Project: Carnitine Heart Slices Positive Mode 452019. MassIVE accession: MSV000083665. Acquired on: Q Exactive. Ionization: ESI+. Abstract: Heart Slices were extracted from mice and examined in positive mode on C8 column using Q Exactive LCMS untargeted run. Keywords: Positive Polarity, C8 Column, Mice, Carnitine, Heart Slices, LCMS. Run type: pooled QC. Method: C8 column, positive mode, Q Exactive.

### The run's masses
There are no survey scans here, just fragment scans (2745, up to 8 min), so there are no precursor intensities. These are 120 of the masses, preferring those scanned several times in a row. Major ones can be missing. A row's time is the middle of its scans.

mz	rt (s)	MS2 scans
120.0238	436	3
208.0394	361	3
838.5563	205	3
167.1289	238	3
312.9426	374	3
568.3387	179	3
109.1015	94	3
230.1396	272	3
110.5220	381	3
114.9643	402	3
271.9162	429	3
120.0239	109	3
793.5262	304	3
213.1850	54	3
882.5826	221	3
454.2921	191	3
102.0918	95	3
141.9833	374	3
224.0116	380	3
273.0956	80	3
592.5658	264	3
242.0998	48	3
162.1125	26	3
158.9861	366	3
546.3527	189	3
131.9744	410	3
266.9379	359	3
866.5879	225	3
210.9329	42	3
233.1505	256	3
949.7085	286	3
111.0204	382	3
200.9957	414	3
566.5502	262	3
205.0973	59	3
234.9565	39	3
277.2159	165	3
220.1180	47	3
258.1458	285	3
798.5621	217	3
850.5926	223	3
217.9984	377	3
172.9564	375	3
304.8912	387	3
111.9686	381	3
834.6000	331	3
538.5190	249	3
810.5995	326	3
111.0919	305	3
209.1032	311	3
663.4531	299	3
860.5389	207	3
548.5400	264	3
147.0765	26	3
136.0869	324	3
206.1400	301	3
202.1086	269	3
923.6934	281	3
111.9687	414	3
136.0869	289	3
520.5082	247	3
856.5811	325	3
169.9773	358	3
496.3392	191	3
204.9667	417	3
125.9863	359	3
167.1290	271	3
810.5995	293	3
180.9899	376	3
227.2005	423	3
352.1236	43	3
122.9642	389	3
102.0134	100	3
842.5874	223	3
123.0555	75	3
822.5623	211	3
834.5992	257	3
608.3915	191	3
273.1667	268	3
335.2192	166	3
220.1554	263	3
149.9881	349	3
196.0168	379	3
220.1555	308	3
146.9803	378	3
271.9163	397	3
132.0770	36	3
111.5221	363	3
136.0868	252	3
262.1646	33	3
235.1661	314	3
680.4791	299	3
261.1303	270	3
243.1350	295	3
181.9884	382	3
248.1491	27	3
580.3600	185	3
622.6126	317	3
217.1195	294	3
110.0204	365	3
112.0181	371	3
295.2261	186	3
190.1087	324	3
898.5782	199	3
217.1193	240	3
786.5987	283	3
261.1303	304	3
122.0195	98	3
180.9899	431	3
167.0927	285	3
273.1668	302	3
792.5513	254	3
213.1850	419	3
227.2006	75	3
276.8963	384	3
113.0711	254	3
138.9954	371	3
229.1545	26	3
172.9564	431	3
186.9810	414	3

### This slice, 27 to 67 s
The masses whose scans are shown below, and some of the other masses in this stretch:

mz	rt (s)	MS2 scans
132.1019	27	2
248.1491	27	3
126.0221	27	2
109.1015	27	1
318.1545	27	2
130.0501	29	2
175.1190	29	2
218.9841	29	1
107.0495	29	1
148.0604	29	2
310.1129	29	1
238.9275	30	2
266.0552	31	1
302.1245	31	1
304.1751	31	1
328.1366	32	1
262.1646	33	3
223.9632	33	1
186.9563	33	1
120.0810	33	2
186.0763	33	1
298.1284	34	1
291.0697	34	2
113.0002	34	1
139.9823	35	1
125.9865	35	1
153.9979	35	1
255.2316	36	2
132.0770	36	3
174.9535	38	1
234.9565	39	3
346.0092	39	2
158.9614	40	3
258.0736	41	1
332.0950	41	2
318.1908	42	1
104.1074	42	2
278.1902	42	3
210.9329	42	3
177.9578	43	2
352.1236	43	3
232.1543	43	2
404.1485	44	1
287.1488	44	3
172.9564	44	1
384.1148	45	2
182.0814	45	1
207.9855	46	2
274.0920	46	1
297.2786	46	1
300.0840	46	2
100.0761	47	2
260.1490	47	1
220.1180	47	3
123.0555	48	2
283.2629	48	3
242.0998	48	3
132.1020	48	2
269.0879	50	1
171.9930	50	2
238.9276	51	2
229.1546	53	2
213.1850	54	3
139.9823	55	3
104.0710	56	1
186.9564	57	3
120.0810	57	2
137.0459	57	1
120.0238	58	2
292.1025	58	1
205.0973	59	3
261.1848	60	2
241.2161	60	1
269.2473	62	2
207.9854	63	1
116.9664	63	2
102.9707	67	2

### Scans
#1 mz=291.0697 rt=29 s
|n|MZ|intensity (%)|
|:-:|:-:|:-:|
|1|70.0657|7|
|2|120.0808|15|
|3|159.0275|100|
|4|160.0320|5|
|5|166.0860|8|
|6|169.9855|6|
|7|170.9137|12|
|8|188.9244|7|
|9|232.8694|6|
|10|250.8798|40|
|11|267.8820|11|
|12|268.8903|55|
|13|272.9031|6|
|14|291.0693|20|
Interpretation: [M+Na]+ of C10H12N4O5, probably Inosine, O=c1nc[nH]c2c1ncn2C1OC(CO)C(O)C1O.

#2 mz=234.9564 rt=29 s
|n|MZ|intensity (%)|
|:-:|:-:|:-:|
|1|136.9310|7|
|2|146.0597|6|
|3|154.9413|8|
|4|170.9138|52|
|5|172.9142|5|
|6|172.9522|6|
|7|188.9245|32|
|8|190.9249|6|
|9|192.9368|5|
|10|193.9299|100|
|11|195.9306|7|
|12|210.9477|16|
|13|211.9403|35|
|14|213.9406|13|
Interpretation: Likely inorganic or metal-containing ion.

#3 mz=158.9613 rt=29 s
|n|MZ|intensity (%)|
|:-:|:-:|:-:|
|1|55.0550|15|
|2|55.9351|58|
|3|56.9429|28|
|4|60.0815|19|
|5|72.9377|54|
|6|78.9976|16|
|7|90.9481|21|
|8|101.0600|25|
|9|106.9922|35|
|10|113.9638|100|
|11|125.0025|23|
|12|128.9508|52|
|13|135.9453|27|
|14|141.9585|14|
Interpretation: Likely salt cluster ion.

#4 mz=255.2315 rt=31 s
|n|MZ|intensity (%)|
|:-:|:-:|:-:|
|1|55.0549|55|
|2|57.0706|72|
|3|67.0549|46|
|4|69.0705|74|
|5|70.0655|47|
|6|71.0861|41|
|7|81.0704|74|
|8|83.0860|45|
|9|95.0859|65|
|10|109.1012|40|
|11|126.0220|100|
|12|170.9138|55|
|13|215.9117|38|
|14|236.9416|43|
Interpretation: By mass alone: 109.1012 C8H13+, 95.0859 C7H11+, 83.0860 C6H11+, 81.0704 C6H9+, 71.0861 C5H11+, 69.0705 C5H9+, 67.0549 C5H7+, 57.0706 C4H9+, 55.0549 C4H7+. No formula scored well. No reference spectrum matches.

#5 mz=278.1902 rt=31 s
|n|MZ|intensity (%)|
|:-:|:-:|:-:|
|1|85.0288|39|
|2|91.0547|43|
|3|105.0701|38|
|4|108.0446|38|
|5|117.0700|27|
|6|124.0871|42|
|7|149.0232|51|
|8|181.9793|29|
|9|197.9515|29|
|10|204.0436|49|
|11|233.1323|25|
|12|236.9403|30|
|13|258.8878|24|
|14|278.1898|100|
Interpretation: Ion formula C20H24N+; adduct and structure open. This scan alone may not settle the call. Some main peaks are unassigned, so the spectrum may be mixed.

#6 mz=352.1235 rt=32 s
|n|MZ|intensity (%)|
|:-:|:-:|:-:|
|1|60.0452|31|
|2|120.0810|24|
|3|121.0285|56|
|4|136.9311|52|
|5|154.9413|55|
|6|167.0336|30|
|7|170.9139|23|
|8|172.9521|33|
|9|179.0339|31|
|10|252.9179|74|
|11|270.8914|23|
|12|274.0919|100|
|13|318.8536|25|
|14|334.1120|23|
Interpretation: C13H22NO10+; most likely C13H21NO10 as [M+H]+. No structure assigned.

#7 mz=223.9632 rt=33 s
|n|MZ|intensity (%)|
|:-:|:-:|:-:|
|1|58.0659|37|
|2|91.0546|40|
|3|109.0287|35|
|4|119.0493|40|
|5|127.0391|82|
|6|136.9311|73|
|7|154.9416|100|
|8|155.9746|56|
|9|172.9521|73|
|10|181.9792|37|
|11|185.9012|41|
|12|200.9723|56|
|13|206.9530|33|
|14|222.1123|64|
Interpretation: No formula scored well. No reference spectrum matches.

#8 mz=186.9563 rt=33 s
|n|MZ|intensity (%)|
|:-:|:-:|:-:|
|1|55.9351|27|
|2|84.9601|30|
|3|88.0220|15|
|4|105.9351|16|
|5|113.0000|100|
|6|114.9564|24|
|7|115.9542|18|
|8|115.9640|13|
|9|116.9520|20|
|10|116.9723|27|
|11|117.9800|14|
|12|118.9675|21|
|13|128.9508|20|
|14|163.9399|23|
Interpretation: Likely inorganic or metal-containing ion.

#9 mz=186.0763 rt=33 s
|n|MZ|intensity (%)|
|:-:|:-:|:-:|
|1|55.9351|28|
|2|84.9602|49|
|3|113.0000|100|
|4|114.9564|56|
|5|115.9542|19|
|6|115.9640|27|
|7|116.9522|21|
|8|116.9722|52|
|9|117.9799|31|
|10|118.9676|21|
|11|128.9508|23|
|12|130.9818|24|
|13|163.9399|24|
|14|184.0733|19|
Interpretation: Tentative composition C8H12NO4+. The call may need more than this one scan. Some main peaks are unassigned, so the spectrum may be mixed.

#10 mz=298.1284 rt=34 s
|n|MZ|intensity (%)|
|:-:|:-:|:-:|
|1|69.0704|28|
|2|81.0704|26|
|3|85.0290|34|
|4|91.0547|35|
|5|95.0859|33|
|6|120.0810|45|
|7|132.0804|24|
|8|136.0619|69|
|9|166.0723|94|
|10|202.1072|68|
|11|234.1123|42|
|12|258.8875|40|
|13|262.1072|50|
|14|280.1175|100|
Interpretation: C14H20NO6+; most likely C14H19NO6 as [M+H]+. No structure assigned. This scan alone may not settle the call.
Possible structures for C14H19NO6 [M+H]+ (probability):
  O=C(O)C(Cc1ccccc1)NCC(=O)C(O)C(O)CO 16%
  O=C(O)C(Cc1ccccc1)NCC1(O)OCC(O)C1O 12%
  other 72%
Peak assignments:
  280.1175 C14H18NO5+
  262.1072 C14H16NO4+
  234.1123 C13H16NO3+
  202.1072 C9H16NO4+
  166.0723 C5H12NO5+
  132.0804 C9H10N+
  120.0810 C8H10N+
  95.0859 C7H11+
  91.0547 C7H7+
  85.0290 C4H5O2+
  81.0704 C6H9+
  69.0704 C5H9+

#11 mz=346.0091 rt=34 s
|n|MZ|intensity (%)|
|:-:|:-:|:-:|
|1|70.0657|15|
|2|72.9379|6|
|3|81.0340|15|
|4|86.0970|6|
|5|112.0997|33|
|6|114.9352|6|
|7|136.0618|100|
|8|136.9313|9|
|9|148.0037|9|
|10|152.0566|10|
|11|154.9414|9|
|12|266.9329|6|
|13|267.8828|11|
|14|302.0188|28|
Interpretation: By mass alone: 86.0970 C5H12N+, 81.0340 C5H5O+, 70.0657 C4H8N+. No formula scored well. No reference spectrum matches.

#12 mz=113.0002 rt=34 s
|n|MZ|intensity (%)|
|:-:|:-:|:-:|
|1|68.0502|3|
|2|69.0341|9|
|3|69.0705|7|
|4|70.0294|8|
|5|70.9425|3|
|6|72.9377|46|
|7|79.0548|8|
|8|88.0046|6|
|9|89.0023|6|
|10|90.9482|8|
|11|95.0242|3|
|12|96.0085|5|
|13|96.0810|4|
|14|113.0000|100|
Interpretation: No formula scored well. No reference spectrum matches.

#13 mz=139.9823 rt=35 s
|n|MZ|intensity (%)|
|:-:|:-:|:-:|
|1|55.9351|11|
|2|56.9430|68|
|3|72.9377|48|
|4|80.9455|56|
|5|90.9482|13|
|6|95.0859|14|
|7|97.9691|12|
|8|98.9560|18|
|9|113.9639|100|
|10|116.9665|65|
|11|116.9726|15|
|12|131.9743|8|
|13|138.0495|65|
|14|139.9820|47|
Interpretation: Likely inorganic or metal-containing ion.

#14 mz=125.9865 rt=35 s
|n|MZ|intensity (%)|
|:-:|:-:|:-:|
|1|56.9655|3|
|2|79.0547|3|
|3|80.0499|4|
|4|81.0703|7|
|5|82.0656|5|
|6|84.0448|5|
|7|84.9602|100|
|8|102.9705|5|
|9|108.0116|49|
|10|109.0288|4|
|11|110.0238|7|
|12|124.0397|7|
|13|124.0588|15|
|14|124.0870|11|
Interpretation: No formula scored well. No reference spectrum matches.

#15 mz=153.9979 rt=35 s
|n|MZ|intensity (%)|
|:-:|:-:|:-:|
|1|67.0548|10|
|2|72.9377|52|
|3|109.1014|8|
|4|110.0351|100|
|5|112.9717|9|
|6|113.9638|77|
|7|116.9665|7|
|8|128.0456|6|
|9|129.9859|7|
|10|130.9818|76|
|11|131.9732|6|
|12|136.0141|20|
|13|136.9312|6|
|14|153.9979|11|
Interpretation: Likely inorganic or metal-containing ion. This scan alone may not settle the call.

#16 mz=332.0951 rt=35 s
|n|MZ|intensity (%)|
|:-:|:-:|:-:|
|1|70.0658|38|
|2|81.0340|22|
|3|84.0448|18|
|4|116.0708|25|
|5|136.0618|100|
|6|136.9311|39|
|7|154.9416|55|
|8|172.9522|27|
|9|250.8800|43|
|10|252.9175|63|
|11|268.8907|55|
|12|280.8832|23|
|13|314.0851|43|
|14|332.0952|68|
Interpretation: Tentative composition C11H19NNaO9+. This scan alone may not settle the call.

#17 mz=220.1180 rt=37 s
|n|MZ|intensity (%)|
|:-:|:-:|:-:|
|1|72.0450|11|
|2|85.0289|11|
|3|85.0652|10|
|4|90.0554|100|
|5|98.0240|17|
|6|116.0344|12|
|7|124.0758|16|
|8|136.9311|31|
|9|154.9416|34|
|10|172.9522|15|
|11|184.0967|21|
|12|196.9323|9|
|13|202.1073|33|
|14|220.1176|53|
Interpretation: [M+H]+ of C9H17NO5, probably pantothenic acid, CC(C)(CO)C(O)C(=O)NCCC(=O)O.
Possible structures for C9H17NO5 [M+H]+ (probability):
  pantothenic acid, CC(C)(CO)C(O)C(=O)NCCC(=O)O 86%
  other 14%
Peak assignments:
  220.1176 C9H18NO5+ (precursor)
  202.1073 C9H16NO4+
  184.0967 C9H14NO3+
  124.0758 C7H10NO+
  116.0344 C4H6NO3+ from *C(=O)NCCC(=O)O
  98.0240 C4H4NO2+
  90.0554 C3H8NO2+
  85.0652 C5H9O+
  85.0289 C4H5O2+
  72.0450 C3H6NO+

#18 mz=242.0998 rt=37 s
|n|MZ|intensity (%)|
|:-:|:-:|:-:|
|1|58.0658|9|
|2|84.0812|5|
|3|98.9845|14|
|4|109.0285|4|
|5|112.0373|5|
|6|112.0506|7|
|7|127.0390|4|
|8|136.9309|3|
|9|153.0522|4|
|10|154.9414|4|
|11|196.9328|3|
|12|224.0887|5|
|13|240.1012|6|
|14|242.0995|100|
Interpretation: Elutes with scan 17, and the two masses fit one molecule, C9H17NO5, as [M+H]+ there and [M+Na]+ here. [M+Na]+ of C9H17NO5; best candidate, uncertain: pantothenic acid, CC(C)(CO)C(O)C(=O)NCCC(=O)O. This scan alone may not settle the call.
Possible structures for C9H17NO5 [M+Na]+ (probability):
  pantothenic acid, CC(C)(CO)C(O)C(=O)NCCC(=O)O 58%
  other 42%
Peak assignments:
  242.0995 C9H17NNaO5+ (precursor)
  153.0522 C6H10NaO3+
  127.0390 C6H7O3+
  112.0373 C3H7NNaO2+
  109.0285 C6H5O2+
  84.0812 C5H10N+
  58.0658 C3H8N+

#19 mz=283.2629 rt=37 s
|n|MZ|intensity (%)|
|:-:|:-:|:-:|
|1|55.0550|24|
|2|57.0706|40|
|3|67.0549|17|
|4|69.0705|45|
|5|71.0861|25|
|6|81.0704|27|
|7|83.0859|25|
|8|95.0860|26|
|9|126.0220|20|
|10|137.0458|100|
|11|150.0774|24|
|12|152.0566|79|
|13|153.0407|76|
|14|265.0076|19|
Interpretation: Ion formula C18H35O2+; adduct and structure open.
Peak assignments:
  95.0860 C7H11+
  83.0859 C6H11+
  81.0704 C6H9+
  71.0861 C5H11+
  69.0705 C5H9+
  67.0549 C5H7+
  57.0706 C4H9+
  55.0550 C4H7+

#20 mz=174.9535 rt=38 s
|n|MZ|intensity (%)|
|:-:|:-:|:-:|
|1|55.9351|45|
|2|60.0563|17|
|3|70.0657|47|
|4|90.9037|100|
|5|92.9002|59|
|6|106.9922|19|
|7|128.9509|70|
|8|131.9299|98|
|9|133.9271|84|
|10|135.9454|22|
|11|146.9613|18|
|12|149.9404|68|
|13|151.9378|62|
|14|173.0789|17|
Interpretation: Likely inorganic or metal-containing ion.

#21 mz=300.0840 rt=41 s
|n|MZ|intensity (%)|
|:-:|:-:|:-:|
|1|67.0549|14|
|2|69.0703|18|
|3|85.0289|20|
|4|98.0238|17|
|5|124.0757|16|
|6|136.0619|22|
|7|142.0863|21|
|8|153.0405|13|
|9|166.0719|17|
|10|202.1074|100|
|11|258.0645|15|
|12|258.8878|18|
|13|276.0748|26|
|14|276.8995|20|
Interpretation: C9H19NO8P+; most likely C9H18NO8P as [M+H]+. No structure assigned.
Possible structures for C9H18NO8P [M+H]+ (probability):
  Phosphopantothenic acid, CC(C)(COP(=O)(O)O)C(O)C(=O)NCCC(=O)O 46%
  other 54%
Peak assignments:
  202.1074 C9H16NO4+
  166.0719 C5H12NO5+
  142.0863 C7H12NO2+
  124.0757 C7H10NO+
  98.0238 C4H4NO2+
  85.0289 C4H5O2+
  69.0703 C5H9+
  67.0549 C5H7+

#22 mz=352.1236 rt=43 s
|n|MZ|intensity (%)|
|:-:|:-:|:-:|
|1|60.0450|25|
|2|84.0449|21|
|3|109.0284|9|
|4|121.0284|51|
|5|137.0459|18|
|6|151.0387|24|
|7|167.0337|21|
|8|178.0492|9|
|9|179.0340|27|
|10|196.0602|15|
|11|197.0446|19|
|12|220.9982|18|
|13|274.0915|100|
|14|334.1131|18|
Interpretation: C13H22NO10+; most likely C13H21NO10 as [M+H]+. No structure assigned. Likely class: Organooxygen compounds.
Possible structures for C13H21NO10 [M+H]+ (probability):
  N-Acetyl-9-O-acetylneuraminic acid, CC(=O)NC1C(O)CC(O)(C(=O)O)OC1C(O)C(O)COC(C)=O 28%
  CC(=O)NC1C(OC(C)=O)CC(O)(C(=O)O)OC1C(O)C(O)CO 12%
  7-O-Acetyl-N-acetylneuraminic acid, CC(=O)NC1C(O)CC(O)(C(=O)O)OC1C(OC(C)=O)C(O)CO 7%
  CC(=O)NC1C(O)CC(OC(C)=O)(C(=O)O)OC1C(O)C(O)CO 4%
  CC(=O)N(C(C)=O)C1C(O)CC(O)(C(=O)O)OC1C(O)C(O)CO 3%
  other 46%
Peak assignments:
  334.1131 C13H20NO9+
  179.0340 C9H7O4+
  167.0337 C8H7O4+
  151.0387 C8H7O3+
  121.0284 C7H5O2+
  109.0284 C6H5O2+
  84.0449 C4H6NO+
  60.0450 C2H6NO+

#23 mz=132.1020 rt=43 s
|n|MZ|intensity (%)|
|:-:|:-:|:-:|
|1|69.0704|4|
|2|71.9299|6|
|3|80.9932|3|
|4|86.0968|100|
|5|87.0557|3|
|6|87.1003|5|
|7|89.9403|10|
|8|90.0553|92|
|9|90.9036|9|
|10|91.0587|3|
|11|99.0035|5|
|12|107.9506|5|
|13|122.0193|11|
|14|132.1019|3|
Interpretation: C6H14NO2+; most likely C6H13NO2 as [M+H]+. No structure assigned. This scan alone may not settle the call.
Possible structures for C6H13NO2 [M+H]+ (probability):
  Leucine, CC(C)CC(N)C(=O)O 10%
  2-(propan-2-ylamino)propanoic acid, CC(C)NC(C)C(=O)O 3%
  other 87%
Peak assignments:
  132.1019 C6H14NO2+ (precursor)
  90.0553 C3H8NO2+
  86.0968 C5H12N+

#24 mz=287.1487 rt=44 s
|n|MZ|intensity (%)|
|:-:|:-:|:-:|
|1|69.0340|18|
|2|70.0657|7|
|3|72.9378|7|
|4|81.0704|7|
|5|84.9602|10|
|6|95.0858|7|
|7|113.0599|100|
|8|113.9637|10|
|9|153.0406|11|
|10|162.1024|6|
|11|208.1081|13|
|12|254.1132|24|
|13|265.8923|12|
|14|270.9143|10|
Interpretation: C14H23O6+; most likely C14H22O6 as [M+H]+. No structure assigned. This scan alone may not settle the call.
Possible structures for C14H22O6 [M+H]+ (probability):
  C=C(C)C(=O)OCCOCCOCCOC(=O)C(=C)C 39%
  other 61%
Peak assignments:
  153.0406 C4H9O6+
  113.0599 C6H9O2+
  95.0858 C7H11+
  81.0704 C6H9+
  69.0340 C4H5O+

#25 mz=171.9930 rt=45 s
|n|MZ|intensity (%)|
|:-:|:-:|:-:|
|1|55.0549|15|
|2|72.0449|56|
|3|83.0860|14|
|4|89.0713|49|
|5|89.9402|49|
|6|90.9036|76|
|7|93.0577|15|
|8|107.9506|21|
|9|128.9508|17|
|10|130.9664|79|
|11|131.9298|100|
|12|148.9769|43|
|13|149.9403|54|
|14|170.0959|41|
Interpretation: Likely inorganic or metal-containing ion.

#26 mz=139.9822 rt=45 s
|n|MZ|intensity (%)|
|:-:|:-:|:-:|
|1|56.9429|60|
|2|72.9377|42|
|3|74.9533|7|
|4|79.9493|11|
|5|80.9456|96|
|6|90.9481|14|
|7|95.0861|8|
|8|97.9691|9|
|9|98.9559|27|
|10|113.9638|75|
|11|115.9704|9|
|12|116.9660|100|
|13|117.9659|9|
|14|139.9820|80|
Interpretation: Likely inorganic or metal-containing ion.

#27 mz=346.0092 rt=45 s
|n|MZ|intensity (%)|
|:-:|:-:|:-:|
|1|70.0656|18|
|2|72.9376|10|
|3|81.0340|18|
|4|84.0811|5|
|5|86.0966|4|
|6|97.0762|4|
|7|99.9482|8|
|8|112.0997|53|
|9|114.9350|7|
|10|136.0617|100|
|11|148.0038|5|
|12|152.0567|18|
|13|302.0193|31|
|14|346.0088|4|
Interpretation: By mass alone: 81.0340 C5H5O+, 70.0656 C4H8N+. Often a marker: 70.0656 (proline immonium); isomers are possible. No formula scored well. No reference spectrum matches.

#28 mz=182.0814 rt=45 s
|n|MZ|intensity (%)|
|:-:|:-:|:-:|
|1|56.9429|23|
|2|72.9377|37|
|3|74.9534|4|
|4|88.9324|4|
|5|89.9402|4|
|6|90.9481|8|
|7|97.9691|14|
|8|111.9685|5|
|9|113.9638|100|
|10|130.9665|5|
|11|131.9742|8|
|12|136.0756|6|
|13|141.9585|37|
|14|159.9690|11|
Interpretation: Tentative composition C9H12NO3+. This scan alone may not settle the call. Some main peaks are unassigned, so the spectrum may be mixed.

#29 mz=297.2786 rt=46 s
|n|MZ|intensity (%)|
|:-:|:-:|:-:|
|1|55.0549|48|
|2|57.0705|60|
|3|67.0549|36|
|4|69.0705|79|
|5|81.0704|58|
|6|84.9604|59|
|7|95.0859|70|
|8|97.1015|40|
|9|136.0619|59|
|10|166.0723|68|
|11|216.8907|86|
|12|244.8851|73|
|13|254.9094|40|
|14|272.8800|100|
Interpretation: By mass alone: 97.1015 C7H13+, 95.0859 C7H11+, 81.0704 C6H9+, 69.0705 C5H9+, 67.0549 C5H7+, 57.0705 C4H9+, 55.0549 C4H7+. No formula scored well. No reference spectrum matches.

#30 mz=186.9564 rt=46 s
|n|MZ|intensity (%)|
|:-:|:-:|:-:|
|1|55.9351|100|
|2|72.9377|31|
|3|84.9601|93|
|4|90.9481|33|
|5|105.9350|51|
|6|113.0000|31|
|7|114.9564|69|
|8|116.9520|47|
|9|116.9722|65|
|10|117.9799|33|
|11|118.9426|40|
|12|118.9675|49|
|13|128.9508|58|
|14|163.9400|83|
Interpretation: Likely inorganic or metal-containing ion.

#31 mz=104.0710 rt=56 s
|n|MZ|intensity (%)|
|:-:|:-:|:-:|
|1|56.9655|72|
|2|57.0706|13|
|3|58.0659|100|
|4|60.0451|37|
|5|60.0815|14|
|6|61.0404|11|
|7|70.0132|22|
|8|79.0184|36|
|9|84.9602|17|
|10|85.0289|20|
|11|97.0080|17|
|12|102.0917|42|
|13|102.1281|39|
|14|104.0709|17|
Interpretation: Tentative composition C4H10NO2+. Some main peaks are unassigned, so the spectrum may be mixed.

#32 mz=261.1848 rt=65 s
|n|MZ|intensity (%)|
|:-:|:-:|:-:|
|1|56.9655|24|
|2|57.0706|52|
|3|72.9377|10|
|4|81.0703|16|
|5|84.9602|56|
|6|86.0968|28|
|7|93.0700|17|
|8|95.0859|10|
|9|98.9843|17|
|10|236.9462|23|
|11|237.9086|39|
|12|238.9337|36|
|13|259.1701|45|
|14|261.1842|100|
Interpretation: By mass alone: 95.0859 C7H11+, 93.0700 C7H9+, 86.0968 C5H12N+, 81.0703 C6H9+, 57.0706 C4H9+. Often a marker: 86.0968 (leucine or isoleucine immonium); isomers are possible. No formula scored well. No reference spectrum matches.

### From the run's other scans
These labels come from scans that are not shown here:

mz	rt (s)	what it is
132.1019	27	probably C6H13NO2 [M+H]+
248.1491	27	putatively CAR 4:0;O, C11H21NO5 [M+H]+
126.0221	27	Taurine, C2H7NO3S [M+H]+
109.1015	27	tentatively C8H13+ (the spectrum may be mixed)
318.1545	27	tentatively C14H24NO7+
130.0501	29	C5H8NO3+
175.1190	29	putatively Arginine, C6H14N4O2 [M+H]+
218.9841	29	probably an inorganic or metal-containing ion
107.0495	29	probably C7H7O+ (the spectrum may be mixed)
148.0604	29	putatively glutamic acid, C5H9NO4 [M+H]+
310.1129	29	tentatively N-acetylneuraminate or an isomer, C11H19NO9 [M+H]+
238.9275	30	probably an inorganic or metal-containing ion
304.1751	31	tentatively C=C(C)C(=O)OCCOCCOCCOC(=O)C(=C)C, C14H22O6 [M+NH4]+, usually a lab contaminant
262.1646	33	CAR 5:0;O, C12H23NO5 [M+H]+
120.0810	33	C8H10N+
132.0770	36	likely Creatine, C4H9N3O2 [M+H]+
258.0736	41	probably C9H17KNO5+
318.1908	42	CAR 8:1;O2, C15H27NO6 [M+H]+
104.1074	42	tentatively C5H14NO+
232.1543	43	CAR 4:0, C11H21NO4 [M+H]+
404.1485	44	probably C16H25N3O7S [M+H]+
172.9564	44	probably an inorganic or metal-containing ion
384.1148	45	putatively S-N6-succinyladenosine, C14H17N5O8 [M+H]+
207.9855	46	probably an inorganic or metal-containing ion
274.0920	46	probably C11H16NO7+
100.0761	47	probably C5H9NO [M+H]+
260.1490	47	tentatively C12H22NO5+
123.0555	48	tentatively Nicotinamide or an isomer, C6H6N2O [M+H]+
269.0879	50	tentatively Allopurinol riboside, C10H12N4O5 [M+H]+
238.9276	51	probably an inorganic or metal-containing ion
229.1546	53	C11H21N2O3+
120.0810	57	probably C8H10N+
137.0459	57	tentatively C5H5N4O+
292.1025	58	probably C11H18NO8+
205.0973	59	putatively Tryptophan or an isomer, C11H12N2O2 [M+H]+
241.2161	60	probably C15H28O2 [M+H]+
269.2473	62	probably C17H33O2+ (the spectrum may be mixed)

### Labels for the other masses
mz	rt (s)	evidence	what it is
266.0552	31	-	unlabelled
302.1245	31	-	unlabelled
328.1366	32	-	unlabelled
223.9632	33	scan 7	unlabelled
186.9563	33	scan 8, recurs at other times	probably an inorganic or metal-containing ion (perhaps background, or a peak's tail)
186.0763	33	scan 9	tentatively C8H12NO4+ (the spectrum may be mixed)
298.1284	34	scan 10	probably C14H19NO6 [M+H]+
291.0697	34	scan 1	likely Inosine, C10H12N4O5 [M+Na]+
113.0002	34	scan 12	unlabelled
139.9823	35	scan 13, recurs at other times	probably an inorganic or metal-containing ion (perhaps background, or a peak's tail)
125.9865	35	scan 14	unlabelled
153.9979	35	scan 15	probably an inorganic or metal-containing ion
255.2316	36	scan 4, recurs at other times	unlabelled (perhaps background, or a peak's tail)
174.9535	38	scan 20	probably an inorganic or metal-containing ion
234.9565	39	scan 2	probably an inorganic or metal-containing ion
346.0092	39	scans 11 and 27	unlabelled
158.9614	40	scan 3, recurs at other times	probably a salt cluster ion (perhaps background, or a peak's tail)
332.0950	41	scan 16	tentatively C11H19NNaO9+
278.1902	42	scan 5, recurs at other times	probably C20H24N+ (the spectrum may be mixed) (perhaps background, or a peak's tail)
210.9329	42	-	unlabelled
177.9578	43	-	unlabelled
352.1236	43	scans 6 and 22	probably C13H21NO10 [M+H]+
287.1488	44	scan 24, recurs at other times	probably C14H22O6 [M+H]+ (perhaps background, or a peak's tail)
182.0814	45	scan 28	tentatively C9H12NO3+ (the spectrum may be mixed)
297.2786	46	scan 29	unlabelled
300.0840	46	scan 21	probably C9H18NO8P [M+H]+
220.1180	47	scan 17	likely pantothenic acid, C9H17NO5 [M+H]+
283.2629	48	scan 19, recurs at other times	C18H35O2+ (perhaps background, or a peak's tail)
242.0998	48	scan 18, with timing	probably [M+Na]+ of the molecule that gives 220.1180 (likely pantothenic acid)
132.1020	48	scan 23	probably C6H13NO2 [M+H]+
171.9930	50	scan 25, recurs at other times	probably an inorganic or metal-containing ion (perhaps background, or a peak's tail)
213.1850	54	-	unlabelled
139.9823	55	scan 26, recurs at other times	probably an inorganic or metal-containing ion (perhaps background, or a peak's tail)
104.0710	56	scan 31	tentatively C4H10NO2+ (the spectrum may be mixed)
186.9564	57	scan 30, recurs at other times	probably an inorganic or metal-containing ion (perhaps background, or a peak's tail)
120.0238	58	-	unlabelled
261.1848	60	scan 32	unlabelled
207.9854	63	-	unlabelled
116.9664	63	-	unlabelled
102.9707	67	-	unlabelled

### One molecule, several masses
- At 47 s, 2 masses probably come from one molecule, likely pantothenic acid (C9H17NO5): 220.1180 [M+H]+ and 242.0998 [M+Na]+.